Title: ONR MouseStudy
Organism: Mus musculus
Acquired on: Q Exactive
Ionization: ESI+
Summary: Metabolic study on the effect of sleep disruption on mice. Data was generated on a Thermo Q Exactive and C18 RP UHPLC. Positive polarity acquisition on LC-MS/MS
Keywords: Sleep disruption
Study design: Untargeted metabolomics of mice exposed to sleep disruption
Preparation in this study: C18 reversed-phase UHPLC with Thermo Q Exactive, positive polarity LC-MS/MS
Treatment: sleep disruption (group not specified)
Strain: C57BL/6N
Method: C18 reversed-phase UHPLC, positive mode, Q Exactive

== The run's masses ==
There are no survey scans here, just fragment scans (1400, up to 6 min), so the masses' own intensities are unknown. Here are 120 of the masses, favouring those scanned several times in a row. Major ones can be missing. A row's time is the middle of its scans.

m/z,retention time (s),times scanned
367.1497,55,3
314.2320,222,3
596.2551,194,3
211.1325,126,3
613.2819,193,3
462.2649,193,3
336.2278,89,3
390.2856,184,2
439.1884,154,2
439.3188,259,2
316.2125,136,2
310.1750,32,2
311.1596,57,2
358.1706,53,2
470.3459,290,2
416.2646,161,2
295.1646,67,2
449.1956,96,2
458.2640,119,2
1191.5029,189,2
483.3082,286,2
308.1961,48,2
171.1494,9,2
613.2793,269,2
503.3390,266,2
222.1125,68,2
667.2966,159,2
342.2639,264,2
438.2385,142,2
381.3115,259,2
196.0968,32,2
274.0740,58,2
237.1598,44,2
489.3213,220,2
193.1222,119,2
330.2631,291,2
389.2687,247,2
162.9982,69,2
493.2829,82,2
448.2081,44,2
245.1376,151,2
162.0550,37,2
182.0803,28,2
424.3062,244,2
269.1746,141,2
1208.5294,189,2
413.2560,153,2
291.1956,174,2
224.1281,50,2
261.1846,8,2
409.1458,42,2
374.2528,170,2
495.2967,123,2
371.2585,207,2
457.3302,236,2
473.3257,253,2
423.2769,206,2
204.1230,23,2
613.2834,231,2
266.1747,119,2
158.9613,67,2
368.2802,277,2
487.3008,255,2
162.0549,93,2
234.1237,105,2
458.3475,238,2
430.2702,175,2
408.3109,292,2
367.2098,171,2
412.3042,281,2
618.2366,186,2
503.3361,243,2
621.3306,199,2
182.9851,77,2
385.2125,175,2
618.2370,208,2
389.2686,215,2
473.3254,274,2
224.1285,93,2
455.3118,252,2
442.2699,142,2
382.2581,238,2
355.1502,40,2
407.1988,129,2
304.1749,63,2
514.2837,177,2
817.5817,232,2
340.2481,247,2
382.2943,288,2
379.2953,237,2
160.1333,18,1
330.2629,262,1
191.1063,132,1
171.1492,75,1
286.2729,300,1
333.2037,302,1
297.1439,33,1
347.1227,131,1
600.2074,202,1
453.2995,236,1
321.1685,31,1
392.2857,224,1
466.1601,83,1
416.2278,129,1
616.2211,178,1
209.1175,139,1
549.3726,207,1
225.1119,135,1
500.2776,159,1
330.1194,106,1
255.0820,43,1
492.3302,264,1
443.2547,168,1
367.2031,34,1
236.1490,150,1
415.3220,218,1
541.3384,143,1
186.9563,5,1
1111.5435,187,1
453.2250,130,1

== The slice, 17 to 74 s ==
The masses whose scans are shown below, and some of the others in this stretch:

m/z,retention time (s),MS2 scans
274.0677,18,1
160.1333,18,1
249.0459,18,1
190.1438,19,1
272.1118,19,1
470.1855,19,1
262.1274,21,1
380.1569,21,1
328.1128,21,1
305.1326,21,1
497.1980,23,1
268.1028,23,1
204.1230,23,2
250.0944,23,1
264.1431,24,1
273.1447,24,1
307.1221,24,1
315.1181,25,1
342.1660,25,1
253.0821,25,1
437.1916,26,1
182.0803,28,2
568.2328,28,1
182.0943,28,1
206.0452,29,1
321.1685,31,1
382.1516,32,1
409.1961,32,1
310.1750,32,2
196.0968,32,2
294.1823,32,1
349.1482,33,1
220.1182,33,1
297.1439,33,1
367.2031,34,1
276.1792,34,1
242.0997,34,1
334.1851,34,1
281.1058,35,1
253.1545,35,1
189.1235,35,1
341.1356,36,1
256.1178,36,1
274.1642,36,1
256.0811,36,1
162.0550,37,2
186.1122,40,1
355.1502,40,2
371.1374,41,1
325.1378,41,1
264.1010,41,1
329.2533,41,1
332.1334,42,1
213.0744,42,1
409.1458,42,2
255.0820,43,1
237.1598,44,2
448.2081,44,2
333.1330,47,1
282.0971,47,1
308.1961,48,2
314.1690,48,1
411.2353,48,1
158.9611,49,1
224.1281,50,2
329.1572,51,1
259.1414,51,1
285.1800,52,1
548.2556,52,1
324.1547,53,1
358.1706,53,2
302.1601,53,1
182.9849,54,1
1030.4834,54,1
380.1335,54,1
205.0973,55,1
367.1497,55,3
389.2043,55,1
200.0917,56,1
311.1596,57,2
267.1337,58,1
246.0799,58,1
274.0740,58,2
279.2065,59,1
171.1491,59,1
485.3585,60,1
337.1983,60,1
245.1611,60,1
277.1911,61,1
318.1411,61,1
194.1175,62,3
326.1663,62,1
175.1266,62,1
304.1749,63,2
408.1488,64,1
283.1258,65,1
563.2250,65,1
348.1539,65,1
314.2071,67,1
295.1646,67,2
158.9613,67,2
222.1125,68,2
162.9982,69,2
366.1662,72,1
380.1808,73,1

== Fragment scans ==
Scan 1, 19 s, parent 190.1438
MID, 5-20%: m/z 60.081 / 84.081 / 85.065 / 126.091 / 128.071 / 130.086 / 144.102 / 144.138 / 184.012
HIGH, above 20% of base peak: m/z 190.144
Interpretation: The ion is C9H20NO3+. Estimated probability 0.99.
Assigned peaks:
- 60.081: C3H10N+
- 84.081: C5H10N+
- 85.065: C5H9O+
- 126.091: C7H12NO+
- 128.071: C6H10NO2+
- 130.086: C6H12NO2+ (loss of C3H8O)
- 144.102: C7H14NO2+ (loss of C2H6O)
- 144.138: C8H18NO+ (loss of CH2O2)
- 190.144: precursor

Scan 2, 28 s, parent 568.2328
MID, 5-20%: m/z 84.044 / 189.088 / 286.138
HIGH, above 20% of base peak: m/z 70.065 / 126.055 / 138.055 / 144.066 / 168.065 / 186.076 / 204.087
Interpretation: C22H38N3O14+; most likely C22H37N3O14 as [M+H]+. No structure assigned. Estimated probability 0.97. Likely class: Organooxygen compounds.
Assigned peaks:
- 70.065: C4H8N+
- 84.044: C4H6NO+
- 126.055: C6H8NO2+
- 138.055: C7H8NO2+
- 144.066: C6H10NO3+
- 168.065: C8H10NO3+
- 186.076: C8H12NO4+
- 189.088: C7H13N2O4+
- 204.087: C8H14NO5+
- 286.138: C12H20N3O5+

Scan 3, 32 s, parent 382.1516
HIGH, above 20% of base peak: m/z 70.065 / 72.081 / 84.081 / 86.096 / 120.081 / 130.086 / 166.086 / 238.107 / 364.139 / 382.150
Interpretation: By mass alone: 120.081 C8H10N+, 86.096 C5H12N+, 84.081 C5H10N+, 72.081 C4H10N+, 70.065 C4H8N+.

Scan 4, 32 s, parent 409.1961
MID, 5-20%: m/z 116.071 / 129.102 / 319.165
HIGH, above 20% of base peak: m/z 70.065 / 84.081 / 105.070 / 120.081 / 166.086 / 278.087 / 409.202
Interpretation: Tentative formulas, best first: C20H29N2O7+ 0.17. By mass alone: 120.081 C8H10N+, 116.071 C5H10NO2+, 105.070 C8H9+, 84.081 C5H10N+, 70.065 C4H8N+.

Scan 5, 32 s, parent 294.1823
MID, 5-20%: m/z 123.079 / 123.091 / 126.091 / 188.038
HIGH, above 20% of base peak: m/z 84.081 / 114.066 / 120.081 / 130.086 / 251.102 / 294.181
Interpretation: C15H24N3O3+; most likely C15H23N3O3 as [M+H]+. No structure assigned. Estimated probability 0.72. Likely class: Carboxylic acids and derivatives.
Assigned peaks:
- 84.081: C5H10N+
- 114.066: C4H8N3O+
- 120.081: C8H10N+
- 123.079: C6H9N3+•
- 123.091: C7H11N2+
- 126.091: C7H12NO+
- 130.086: C6H12NO2+
- 294.181: precursor
Possible structures for C15H23N3O3 [M+H]+ (probability):
- phenylalanyllysine, NCCCCC(NC(=O)C(N)Cc1ccccc1)C(=O)O (14%)
- Lysylphenylalanine, NCCCCC(N)C(=O)NC(Cc1ccccc1)C(=O)O (4%)
- other (82%)

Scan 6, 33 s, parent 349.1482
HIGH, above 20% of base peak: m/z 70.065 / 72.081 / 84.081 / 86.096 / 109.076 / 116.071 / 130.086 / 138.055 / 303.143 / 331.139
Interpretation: Tentative formulas, best first: C14H22N4NaO5+ 0.10. Losses from the precursor: H2O to 331.139, CH2O2 to 303.143. By mass alone: 116.071 C5H10NO2+, 109.076 C6H9N2+, 86.096 C5H12N+, 84.081 C5H10N+, 72.081 C4H10N+, 70.065 C4H8N+.

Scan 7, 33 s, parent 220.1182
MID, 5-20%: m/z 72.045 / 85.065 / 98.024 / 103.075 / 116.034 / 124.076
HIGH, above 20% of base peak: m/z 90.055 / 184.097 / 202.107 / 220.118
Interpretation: Putatively pantothenic acid (C9H17NO5, [M+H]+): CC(C)(CO)C(O)C(=O)NCCC(=O)O. Compound class: Organic oxygen compounds / Organooxygen compounds.
Assigned peaks:
- 72.045: C3H6NO+
- 85.065: C5H9O+
- 90.055: C3H8NO2+
- 98.024: C4H4NO2+
- 103.075: C5H11O2+
- 116.034: C4H6NO3+
- 124.076: C7H10NO+
- 184.097: C9H14NO3+ (loss of 2 H2O)
- 202.107: C9H16NO4+ (loss of H2O)
- 220.118: precursor

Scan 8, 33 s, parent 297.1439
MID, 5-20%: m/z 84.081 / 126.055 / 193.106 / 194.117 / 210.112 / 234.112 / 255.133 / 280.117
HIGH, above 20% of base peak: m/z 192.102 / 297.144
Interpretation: The ion is C14H21N2O5+. Estimated probability 0.95. Likely class: Carboxylic acids and derivatives. This scan alone may not settle the call.
Assigned peaks:
- 84.081: C5H10N+
- 126.055: C6H8NO2+
- 192.102: C11H14NO2+
- 194.117: C11H16NO2+
- 210.112: C11H16NO3+ (loss of C3H5NO2)
- 234.112: C13H16NO3+ (loss of CH5NO2)
- 255.133: C12H19N2O4+ (loss of C2H2O)
- 280.117: C14H18NO5+ (loss of NH3)
- 297.144: precursor

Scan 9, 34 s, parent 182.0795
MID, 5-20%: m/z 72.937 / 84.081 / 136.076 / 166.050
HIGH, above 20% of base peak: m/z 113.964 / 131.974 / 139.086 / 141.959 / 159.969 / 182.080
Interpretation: Best ion formula, uncertain: C7H13NNaO3+. This spectrum alone may not be enough to confirm it. Some main peaks are unassigned, so the spectrum may be mixed.

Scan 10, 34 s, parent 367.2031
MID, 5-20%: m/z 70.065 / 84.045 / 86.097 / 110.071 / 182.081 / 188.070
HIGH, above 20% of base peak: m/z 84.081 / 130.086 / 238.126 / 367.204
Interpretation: By mass alone: 86.097 C5H12N+, 84.081 C5H10N+, 84.045 C4H6NO+, 70.065 C4H8N+.

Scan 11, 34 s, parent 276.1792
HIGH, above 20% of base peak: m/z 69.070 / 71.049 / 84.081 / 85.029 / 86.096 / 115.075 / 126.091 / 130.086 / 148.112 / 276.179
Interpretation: [M+H]+ of CAR 6:0;O, C13H25NO5 (rule-based lipid annotation).
Assigned peaks:
- 69.070: C5H9+
- 71.049: C4H7O+
- 84.081: C5H10N+
- 85.029: C4H5O2+
- 86.096: C5H12N+
- 115.075: C6H11O2+
- 126.091: C7H12NO+
- 130.086: C6H12NO2+
- 148.112: C10H14N+
- 276.179: precursor

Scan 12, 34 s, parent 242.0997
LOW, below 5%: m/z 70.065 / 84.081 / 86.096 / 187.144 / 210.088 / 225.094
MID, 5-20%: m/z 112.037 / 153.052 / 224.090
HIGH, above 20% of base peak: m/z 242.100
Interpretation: Comes out with scan 7, and the two masses fit one molecule, C9H17NO5, as [M+H]+ there and [M+Na]+ here. [M+Na]+ of C9H17NO5; best candidate, uncertain: pantothenic acid, CC(C)(CO)C(O)C(=O)NCCC(=O)O. Estimated probability 0.57.
Assigned peaks:
- 70.065: C4H8N+
- 84.081: C5H10N+
- 86.096: C5H12N+
- 112.037: C3H7NNaO2+
- 153.052: C6H10NaO3+ (loss of C3H7NO2)
- 224.090: C9H15NNaO4+ (loss of H2O)
- 242.100: precursor
Possible structures for C9H17NO5 [M+Na]+ (probability):
- pantothenic acid, CC(C)(CO)C(O)C(=O)NCCC(=O)O (57%)
- 2-[(2,4-dihydroxy-3,3-dimethylbutanoyl)amino]propanoic acid, CC(NC(=O)C(O)C(C)(C)CO)C(=O)O (5%)
- other (38%)

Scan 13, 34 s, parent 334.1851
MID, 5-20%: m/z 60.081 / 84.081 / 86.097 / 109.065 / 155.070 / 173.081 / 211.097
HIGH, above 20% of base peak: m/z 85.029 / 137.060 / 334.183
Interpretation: Tentative formulas, best first: C15H28NO7+ 0.49. By mass alone: 86.097 C5H12N+, 85.029 C4H5O2+, 84.081 C5H10N+, 60.081 C3H10N+.

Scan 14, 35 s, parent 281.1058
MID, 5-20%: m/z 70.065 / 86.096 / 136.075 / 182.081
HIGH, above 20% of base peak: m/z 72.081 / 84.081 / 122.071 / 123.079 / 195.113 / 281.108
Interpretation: Tentative formulas, best first: C12H17N4O2S+ 0.34. By mass alone: 86.096 C5H12N+, 84.081 C5H10N+, 72.081 C4H10N+, 70.065 C4H8N+.

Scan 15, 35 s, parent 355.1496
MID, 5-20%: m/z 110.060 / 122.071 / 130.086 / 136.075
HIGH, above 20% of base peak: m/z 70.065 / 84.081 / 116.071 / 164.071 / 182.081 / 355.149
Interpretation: Best ion formula, uncertain: C16H23N2O7+. This ion alone may not settle the call. Estimated probability 0.58.
Assigned peaks:
- 70.065: C4H8N+
- 84.081: C5H10N+
- 110.060: C6H8NO+
- 116.071: C5H10NO2+
- 130.086: C6H12NO2+
- 136.075: C8H10NO+
- 164.071: C9H10NO2+
- 182.081: C9H12NO3+
- 355.149: precursor

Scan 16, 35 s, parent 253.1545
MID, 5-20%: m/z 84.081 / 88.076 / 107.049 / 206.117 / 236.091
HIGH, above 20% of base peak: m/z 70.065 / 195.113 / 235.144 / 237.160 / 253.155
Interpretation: [M+H]+ of C13H20N2O3; a weak lead is NCCCCNC(Cc1ccc(O)cc1)C(=O)O or something close to it. Estimated probability 0.56.
Assigned peaks:
- 70.065: C4H8N+
- 84.081: C5H10N+
- 88.076: C4H10NO+
- 107.049: C7H7O+
- 195.113: C10H15N2O2+ (loss of C3H6O)
- 206.117: C12H16NO2+ (loss of CH5NO)
- 235.144: C13H19N2O2+ (loss of H2O)
- 253.155: precursor
Possible structures for C13H20N2O3 [M+H]+ (probability):
- NCCCCNC(Cc1ccc(O)cc1)C(=O)O (46%)
- other (54%)

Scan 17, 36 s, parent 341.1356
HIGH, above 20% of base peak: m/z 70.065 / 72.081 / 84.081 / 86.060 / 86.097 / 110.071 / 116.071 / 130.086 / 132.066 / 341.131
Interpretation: By mass alone: 132.066 C5H10NO3+, 116.071 C5H10NO2+, 86.097 C5H12N+, 86.060 C4H8NO+, 84.081 C5H10N+, 72.081 C4H10N+, 70.065 C4H8N+.

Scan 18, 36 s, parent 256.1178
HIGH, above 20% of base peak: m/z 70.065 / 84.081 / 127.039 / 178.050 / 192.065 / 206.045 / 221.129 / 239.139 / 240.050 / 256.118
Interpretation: Best ion formula, uncertain: C12H18NO5+. This scan alone may not settle the call. Estimated probability 0.80.
Assigned peaks:
- 70.065: C4H8N+
- 84.081: C5H10N+
- 127.039: C6H7O3+
- 178.050: C9H8NO3+
- 192.065: C10H10NO3+
- 256.118: precursor

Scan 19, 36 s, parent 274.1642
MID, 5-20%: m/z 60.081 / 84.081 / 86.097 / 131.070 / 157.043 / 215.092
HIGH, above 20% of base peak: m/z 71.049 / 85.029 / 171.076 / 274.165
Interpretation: Likely the lipid CAR 6:1;O (C13H23NO5, [M+H]+). Estimated probability 0.79.
Assigned peaks:
- 60.081: C3H10N+
- 71.049: C4H7O+
- 84.081: C5H10N+
- 85.029: C4H5O2+
- 86.097: C5H12N+
- 131.070: C6H11O3+
- 215.092: C10H15O5+ (loss of C3H9N)
- 274.165: precursor

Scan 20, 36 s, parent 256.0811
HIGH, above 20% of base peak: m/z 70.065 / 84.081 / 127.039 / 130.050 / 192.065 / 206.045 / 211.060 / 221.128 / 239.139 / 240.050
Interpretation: C11H14NO6+; most likely C11H13NO6 as [M+H]+. No structure assigned. Estimated probability 0.78.
Assigned peaks:
- 70.065: C4H8N+
- 84.081: C5H10N+
- 127.039: C6H7O3+
- 130.050: C5H8NO3+
- 192.065: C10H10NO3+ (loss of CH2O2 + H2O)
- 206.045: C10H8NO4+
- 211.060: C10H11O5+ (loss of CH3NO)
- 240.050: C10H10NO6+ (loss of CH4)

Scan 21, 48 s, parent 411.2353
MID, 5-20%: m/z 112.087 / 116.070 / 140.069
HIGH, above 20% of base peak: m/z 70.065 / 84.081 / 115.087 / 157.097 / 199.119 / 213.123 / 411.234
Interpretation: C18H31N6O5+; most likely C18H30N6O5 as [M+H]+. No structure assigned. Estimated probability 0.97. Likely class: Polypeptides.
Assigned peaks:
- 70.065: C4H8N+
- 84.081: C5H10N+
- 112.087: C5H10N3+
- 115.087: C5H11N2O+
- 116.070: C5H10NO2+
- 140.069: C5H8N4O+•
- 157.097: C7H13N2O2+
- 199.119: C8H15N4O2+
- 213.123: C10H17N2O3+
- 411.234: precursor
Possible structures for C18H30N6O5 [M+H]+ (probability):
- CC(=O)NC(CCCNC(=N)N)C(=O)N1CCCC1C(=O)N1CCCC1C(=O)O (in silico) (16%)
- other (84%)

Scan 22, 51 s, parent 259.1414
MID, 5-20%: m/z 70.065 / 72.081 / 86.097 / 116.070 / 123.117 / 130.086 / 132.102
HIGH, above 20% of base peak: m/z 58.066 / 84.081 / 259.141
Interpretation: C13H20N2NaO2+; most likely C13H20N2O2 as [M+Na]+. No structure assigned. This ion alone may not settle the call. Estimated probability 0.91.
Assigned peaks:
- 58.066: C3H8N+
- 70.065: C4H8N+
- 72.081: C4H10N+
- 84.081: C5H10N+
- 86.097: C5H12N+
- 116.070: C5H10NO2+
- 123.117: C9H15+
- 130.086: C6H12NO2+
- 132.102: C6H14NO2+
- 259.141: precursor

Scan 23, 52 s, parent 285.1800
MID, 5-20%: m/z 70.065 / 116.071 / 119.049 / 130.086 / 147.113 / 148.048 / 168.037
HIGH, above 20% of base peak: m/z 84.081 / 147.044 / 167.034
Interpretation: Best ion formula, uncertain: C14H25N2O4+. This ion alone may not settle the call. Estimated probability 0.58.
Assigned peaks:
- 70.065: C4H8N+
- 84.081: C5H10N+
- 116.071: C5H10NO2+
- 119.049: C8H7O+
- 130.086: C6H12NO2+
- 147.044: C9H7O2+
- 147.113: C6H15N2O2+

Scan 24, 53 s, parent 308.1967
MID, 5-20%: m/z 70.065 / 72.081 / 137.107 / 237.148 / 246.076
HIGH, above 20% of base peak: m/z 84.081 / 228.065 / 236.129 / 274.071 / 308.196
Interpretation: Best ion formula, uncertain: C16H26N3O3+. Estimated probability 0.53.
Assigned peaks:
- 70.065: C4H8N+
- 72.081: C4H10N+
- 84.081: C5H10N+
- 137.107: C8H13N2+
- 236.129: C13H18NO3+ (loss of C3H8N2)
- 237.148: C14H21O3+ (loss of C2H5N3)
- 308.196: precursor

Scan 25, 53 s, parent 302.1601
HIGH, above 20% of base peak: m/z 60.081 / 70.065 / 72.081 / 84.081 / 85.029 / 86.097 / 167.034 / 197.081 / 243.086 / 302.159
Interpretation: [M+H]+ of CAR 7:2;O2, C14H23NO6 (rule-based lipid annotation). The places of the oxygens and of any double bond are not determined.
Assigned peaks:
- 60.081: C3H10N+
- 70.065: C4H8N+
- 72.081: C4H10N+
- 84.081: C5H10N+
- 85.029: C4H5O2+
- 86.097: C5H12N+
- 197.081: C10H13O4+
- 243.086: C11H15O6+ (loss of C3H9N)
- 302.159: precursor

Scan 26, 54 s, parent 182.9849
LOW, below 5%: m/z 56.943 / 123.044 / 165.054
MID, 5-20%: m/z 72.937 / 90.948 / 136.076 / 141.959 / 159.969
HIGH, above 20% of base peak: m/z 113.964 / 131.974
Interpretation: Reads as inorganic or metal-containing ion. Estimated probability 0.80.

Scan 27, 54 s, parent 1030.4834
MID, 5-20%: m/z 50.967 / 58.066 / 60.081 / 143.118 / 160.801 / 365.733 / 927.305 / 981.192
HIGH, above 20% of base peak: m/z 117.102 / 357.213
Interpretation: By mass alone: 143.118 C7H15N2O+, 117.102 C5H13N2O+, 60.081 C3H10N+, 58.066 C3H8N+.

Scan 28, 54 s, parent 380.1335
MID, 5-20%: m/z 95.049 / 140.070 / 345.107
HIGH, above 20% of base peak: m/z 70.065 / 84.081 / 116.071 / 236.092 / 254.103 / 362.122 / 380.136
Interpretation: Precursor ion composition C18H22NO8+; no structure assigned.
Assigned peaks:
- 70.065: C4H8N+
- 84.081: C5H10N+
- 95.049: C6H7O+
- 116.071: C5H10NO2+
- 140.070: C7H10NO2+
- 236.092: C12H14NO4+
- 254.103: C12H16NO5+
- 362.122: C18H20NO7+ (loss of H2O)
- 380.136: precursor

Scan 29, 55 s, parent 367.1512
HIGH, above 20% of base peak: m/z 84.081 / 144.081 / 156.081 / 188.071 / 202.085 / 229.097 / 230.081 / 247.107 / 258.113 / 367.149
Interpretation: [M+H]+ of C17H22N2O7; best candidate, uncertain: Tryptophan 2-C-mannoside, NC(Cc1c(C2OC(CO)C(O)C(O)C2O)[nH]c2ccccc12)C(=O)O. Estimated probability 0.52.
Assigned peaks:
- 84.081: C5H10N+
- 144.081: C10H10N+
- 156.081: C11H10N+
- 188.071: C11H10NO2+
- 202.085: C12H12NO2+
- 229.097: C13H13N2O2+
- 230.081: C13H12NO3+
- 247.107: C13H15N2O3+
- 258.113: C15H16NO3+
- 367.149: precursor
Possible structures for C17H22N2O7 [M+H]+ (probability):
- Tryptophan 2-C-mannoside, NC(Cc1c(C2OC(CO)C(O)C(O)C2O)[nH]c2ccccc12)C(=O)O (52%)
- 1-beta-D-Glucopyranosyl-L-tryptophan, NC(Cc1cn(C2OC(CO)C(O)C(O)C2O)c2ccccc12)C(=O)O (12%)
- O=C(O)C1Cc2c([nH]c3ccccc23)C(C(O)C(O)C(O)C(O)CO)N1 (7%)
- NC(Cc1c[nH]c2ccccc12)C(=O)OC1C(O)OC(CO)C(O)C1O (3%)
- other (26%)

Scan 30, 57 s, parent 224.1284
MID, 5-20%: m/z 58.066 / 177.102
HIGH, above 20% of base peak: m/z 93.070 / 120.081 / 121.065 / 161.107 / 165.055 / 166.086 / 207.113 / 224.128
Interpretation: The ion is C12H18NO3+. This scan alone may not settle the call. Estimated probability 0.91.
Assigned peaks:
- 58.066: C3H8N+
- 93.070: C7H9+
- 120.081: C8H10N+
- 121.065: C8H9O+
- 165.055: C9H9O3+ (loss of C3H9N)
- 166.086: C9H12NO2+ (loss of C3H6O)
- 224.128: precursor

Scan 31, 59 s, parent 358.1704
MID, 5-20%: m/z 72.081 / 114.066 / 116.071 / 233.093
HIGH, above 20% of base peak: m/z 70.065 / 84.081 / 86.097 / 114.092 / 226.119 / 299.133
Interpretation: By mass alone: 116.071 C5H10NO2+, 86.097 C5H12N+, 84.081 C5H10N+, 72.081 C4H10N+, 70.065 C4H8N+.

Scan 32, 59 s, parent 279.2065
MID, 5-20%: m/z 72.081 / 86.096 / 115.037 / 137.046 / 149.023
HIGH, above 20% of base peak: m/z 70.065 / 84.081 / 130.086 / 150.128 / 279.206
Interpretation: Best ion formula, uncertain: C16H27N2O2+. Estimated probability 0.54.
Assigned peaks:
- 70.065: C4H8N+
- 72.081: C4H10N+
- 84.081: C5H10N+
- 86.096: C5H12N+
- 130.086: C6H12NO2+
- 150.128: C10H16N+
- 279.206: precursor

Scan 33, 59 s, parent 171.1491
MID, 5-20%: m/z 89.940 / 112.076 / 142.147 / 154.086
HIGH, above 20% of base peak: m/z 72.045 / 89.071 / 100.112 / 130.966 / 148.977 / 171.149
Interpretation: C9H19N2O+; most likely C9H18N2O as [M+H]+. No structure assigned.

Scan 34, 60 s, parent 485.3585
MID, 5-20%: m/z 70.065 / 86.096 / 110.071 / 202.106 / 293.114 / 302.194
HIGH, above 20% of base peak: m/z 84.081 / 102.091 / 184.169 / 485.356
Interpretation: [M+H]+ of C26H48N2O6; best candidate, uncertain: CC1(C)CC(OC(=O)CCC(=O)OC2CC(C)(C)N(CCO)C(C)(C)C2)CC(C)(C)N1CCO. Estimated probability 0.63.
Assigned peaks:
- 70.065: C4H8N+
- 84.081: C5H10N+
- 86.096: C5H12N+
- 102.091: C5H12NO+
- 184.169: C11H22NO+
- 202.106: C9H16NO4+
- 302.194: C15H28NO5+
- 485.356: precursor
Possible structures for C26H48N2O6 [M+H]+ (probability):
- CC1(C)CC(OC(=O)CCC(=O)OC2CC(C)(C)N(CCO)C(C)(C)C2)CC(C)(C)N1CCO (63%)
- CCON1C(C)(C)CC(OC(=O)CCC(=O)OC2CC(C)(C)N(OCC)C(C)(C)C2)CC1(C)C (5%)
- other (32%)

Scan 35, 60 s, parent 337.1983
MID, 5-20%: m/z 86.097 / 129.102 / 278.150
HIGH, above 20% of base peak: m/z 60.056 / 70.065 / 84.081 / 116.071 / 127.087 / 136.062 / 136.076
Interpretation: By mass alone: 116.071 C5H10NO2+, 86.097 C5H12N+, 84.081 C5H10N+, 70.065 C4H8N+.

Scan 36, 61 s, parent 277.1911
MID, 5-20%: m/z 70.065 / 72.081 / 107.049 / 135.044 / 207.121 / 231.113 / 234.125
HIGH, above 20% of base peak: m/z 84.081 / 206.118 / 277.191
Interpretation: Best ion formula, uncertain: C16H25N2O2+. Estimated probability 0.66.
Assigned peaks:
- 70.065: C4H8N+
- 72.081: C4H10N+
- 84.081: C5H10N+
- 107.049: C7H7O+
- 135.044: C8H7O2+
- 206.118: C12H16NO2+ (loss of C4H9N)
- 277.191: precursor

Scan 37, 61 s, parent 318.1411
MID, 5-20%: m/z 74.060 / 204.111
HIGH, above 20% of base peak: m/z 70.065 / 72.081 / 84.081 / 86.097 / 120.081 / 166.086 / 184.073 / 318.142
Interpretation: By mass alone: 120.081 C8H10N+, 86.097 C5H12N+, 84.081 C5H10N+, 74.060 C3H8NO+, 72.081 C4H10N+, 70.065 C4H8N+.

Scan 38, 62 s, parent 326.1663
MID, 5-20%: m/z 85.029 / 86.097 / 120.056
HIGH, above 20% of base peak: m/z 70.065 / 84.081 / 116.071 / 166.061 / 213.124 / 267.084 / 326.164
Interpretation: Best ion formula, uncertain: C13H25N3NaO5+. This ion alone may not settle the call. Estimated probability 0.54.
Assigned peaks:
- 70.065: C4H8N+
- 84.081: C5H10N+
- 85.029: C4H5O2+
- 86.097: C5H12N+
- 116.071: C5H10NO2+
- 120.056: C6H6N3+
- 166.061: C7H8N3O2+
- 213.124: C10H17N2O3+

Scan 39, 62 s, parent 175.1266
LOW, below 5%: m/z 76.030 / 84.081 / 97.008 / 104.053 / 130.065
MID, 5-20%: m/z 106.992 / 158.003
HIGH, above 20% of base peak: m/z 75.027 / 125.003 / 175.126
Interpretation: C8H19N2S+; most likely C8H18N2S as [M+H]+. No structure assigned. Estimated probability 0.72.
Assigned peaks:
- 75.027: C3H7S+
- 175.126: precursor
Possible structures for C8H18N2S [M+H]+ (probability):
- N-(2-methylsulfanylethyl)piperidin-4-amine, CSCCNC1CCNCC1 (39%)
- other (61%)

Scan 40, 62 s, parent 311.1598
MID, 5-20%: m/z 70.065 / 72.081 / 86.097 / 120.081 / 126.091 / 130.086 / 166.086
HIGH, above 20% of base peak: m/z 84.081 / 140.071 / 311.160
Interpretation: Best ion formula, uncertain: C15H23N2O5+. Estimated probability 0.72.
Assigned peaks:
- 70.065: C4H8N+
- 72.081: C4H10N+
- 84.081: C5H10N+
- 86.097: C5H12N+
- 120.081: C8H10N+
- 126.091: C7H12NO+
- 130.086: C6H12NO2+
- 140.071: C7H10NO2+
- 166.086: C9H12NO2+
- 311.160: precursor

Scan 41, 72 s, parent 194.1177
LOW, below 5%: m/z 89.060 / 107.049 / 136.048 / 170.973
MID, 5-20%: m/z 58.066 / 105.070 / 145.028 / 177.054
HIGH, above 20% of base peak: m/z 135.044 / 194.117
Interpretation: [M]+ of C11H16NO2; best candidate, uncertain: (4-carboxyphenyl)methyl-trimethylazanium, C[N+](C)(C)Cc1ccc(C(=O)O)cc1. Estimated probability 0.53.
Assigned peaks:
- 58.066: C3H8N+
- 105.070: C8H9+ (loss of C3H7NO2)
- 107.049: C7H7O+ (loss of C4H9NO)
- 135.044: C8H7O2+ (loss of C3H9N)
- 194.117: precursor
Possible structures for C11H16NO2 [M]+ (probability):
- (4-carboxyphenyl)methyl-trimethylazanium, C[N+](C)(C)Cc1ccc(C(=O)O)cc1 (53%)
- (3-carboxyphenyl)methyl-trimethylazanium, C[N+](C)(C)Cc1cccc(C(=O)O)c1 (6%)
- other (41%)

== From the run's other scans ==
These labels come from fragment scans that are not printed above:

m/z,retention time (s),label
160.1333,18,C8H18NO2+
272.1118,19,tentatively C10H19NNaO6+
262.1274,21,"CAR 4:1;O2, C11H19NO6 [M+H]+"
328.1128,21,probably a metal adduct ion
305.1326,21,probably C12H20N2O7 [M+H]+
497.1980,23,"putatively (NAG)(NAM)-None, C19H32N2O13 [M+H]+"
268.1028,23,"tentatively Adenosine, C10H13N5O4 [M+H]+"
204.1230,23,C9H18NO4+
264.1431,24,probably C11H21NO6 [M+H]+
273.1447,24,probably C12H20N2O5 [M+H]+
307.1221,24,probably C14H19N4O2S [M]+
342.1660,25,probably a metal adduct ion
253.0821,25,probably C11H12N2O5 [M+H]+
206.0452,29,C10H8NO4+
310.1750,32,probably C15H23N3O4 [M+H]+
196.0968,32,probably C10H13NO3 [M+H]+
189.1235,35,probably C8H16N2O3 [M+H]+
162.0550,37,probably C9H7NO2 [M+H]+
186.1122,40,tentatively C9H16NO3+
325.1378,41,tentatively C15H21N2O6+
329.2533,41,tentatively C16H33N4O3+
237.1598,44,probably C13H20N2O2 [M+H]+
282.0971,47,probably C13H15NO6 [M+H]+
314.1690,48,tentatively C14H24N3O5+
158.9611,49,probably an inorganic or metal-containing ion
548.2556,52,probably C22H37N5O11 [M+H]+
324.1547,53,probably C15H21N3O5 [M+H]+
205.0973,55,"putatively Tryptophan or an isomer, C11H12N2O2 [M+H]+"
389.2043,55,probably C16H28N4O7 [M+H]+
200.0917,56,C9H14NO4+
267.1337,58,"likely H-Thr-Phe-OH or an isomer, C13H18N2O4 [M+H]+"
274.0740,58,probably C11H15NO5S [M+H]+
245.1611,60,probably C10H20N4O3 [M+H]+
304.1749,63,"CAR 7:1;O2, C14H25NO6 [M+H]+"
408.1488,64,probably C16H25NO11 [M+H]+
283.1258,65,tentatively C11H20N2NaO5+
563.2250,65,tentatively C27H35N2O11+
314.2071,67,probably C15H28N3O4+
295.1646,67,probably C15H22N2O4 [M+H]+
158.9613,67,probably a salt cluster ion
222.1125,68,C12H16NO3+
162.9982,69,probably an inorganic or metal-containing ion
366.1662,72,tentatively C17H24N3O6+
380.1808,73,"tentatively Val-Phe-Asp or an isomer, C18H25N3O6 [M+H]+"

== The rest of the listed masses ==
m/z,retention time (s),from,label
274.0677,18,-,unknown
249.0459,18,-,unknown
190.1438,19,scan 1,C9H20NO3+
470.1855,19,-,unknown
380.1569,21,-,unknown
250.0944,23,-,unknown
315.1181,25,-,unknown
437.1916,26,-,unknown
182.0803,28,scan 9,tentatively C7H13NNaO3+ (the spectrum may be mixed)
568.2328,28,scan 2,probably C22H37N3O14 [M+H]+
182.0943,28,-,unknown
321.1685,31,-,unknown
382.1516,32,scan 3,unknown
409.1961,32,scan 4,unknown
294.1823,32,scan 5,probably C15H23N3O3 [M+H]+
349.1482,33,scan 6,unknown
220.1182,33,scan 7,"putatively pantothenic acid, C9H17NO5 [M+H]+"
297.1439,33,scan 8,probably C14H21N2O5+
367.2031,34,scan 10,unknown
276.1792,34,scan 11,"CAR 6:0;O, C13H25NO5 [M+H]+"
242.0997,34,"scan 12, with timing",probably [M+Na]+ of the molecule that gives 220.1182 (putatively pantothenic acid)
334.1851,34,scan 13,unknown
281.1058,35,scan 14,unknown
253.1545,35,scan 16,"tentatively NCCCCNC(Cc1ccc(O)cc1)C(=O)O or an isomer, C13H20N2O3 [M+H]+"
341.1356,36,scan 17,unknown
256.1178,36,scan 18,tentatively C12H18NO5+
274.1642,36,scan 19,"likely CAR 6:1;O, C13H23NO5 [M+H]+"
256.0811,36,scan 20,probably C11H13NO6 [M+H]+
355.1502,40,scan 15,tentatively C16H23N2O7+
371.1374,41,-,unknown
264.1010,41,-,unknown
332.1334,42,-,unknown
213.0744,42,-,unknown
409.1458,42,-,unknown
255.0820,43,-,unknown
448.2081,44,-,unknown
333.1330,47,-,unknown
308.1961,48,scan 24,tentatively C16H26N3O3+
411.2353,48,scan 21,probably C18H30N6O5 [M+H]+
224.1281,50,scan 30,probably C12H18NO3+
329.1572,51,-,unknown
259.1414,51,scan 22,probably C13H20N2O2 [M+Na]+
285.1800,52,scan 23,tentatively C14H25N2O4+
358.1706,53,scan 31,unknown
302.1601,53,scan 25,"CAR 7:2;O2, C14H23NO6 [M+H]+"
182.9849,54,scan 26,probably an inorganic or metal-containing ion
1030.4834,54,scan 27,unknown
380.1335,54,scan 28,C18H22NO8+
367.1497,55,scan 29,"tentatively Tryptophan 2-C-mannoside, C17H22N2O7 [M+H]+"
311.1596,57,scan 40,tentatively C15H23N2O5+
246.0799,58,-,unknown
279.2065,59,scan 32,tentatively C16H27N2O2+
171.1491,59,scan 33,probably C9H18N2O [M+H]+
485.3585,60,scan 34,"tentatively CC1(C)CC(OC(=O)CCC(=O)OC2CC(C)(C)N(CCO)C(C)(C)C2)CC(C)(C)N1CCO, C26H48N2O6 [M+H]+, usually a lab contaminant"
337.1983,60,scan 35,unknown
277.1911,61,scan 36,tentatively C16H25N2O2+
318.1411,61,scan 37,unknown
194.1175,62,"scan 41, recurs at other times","tentatively (4-carboxyphenyl)methyl-trimethylazanium, C11H16NO2 [M]+, usually a lab contaminant (perhaps background, or a peak's tail)"
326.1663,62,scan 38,tentatively C13H25N3NaO5+
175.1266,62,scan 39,probably C8H18N2S [M+H]+
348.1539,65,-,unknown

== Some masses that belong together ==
- At 33 s, 2 masses probably come from one molecule, putatively pantothenic acid (C9H17NO5): 220.1182 [M+H]+ and 242.0997 [M+Na]+.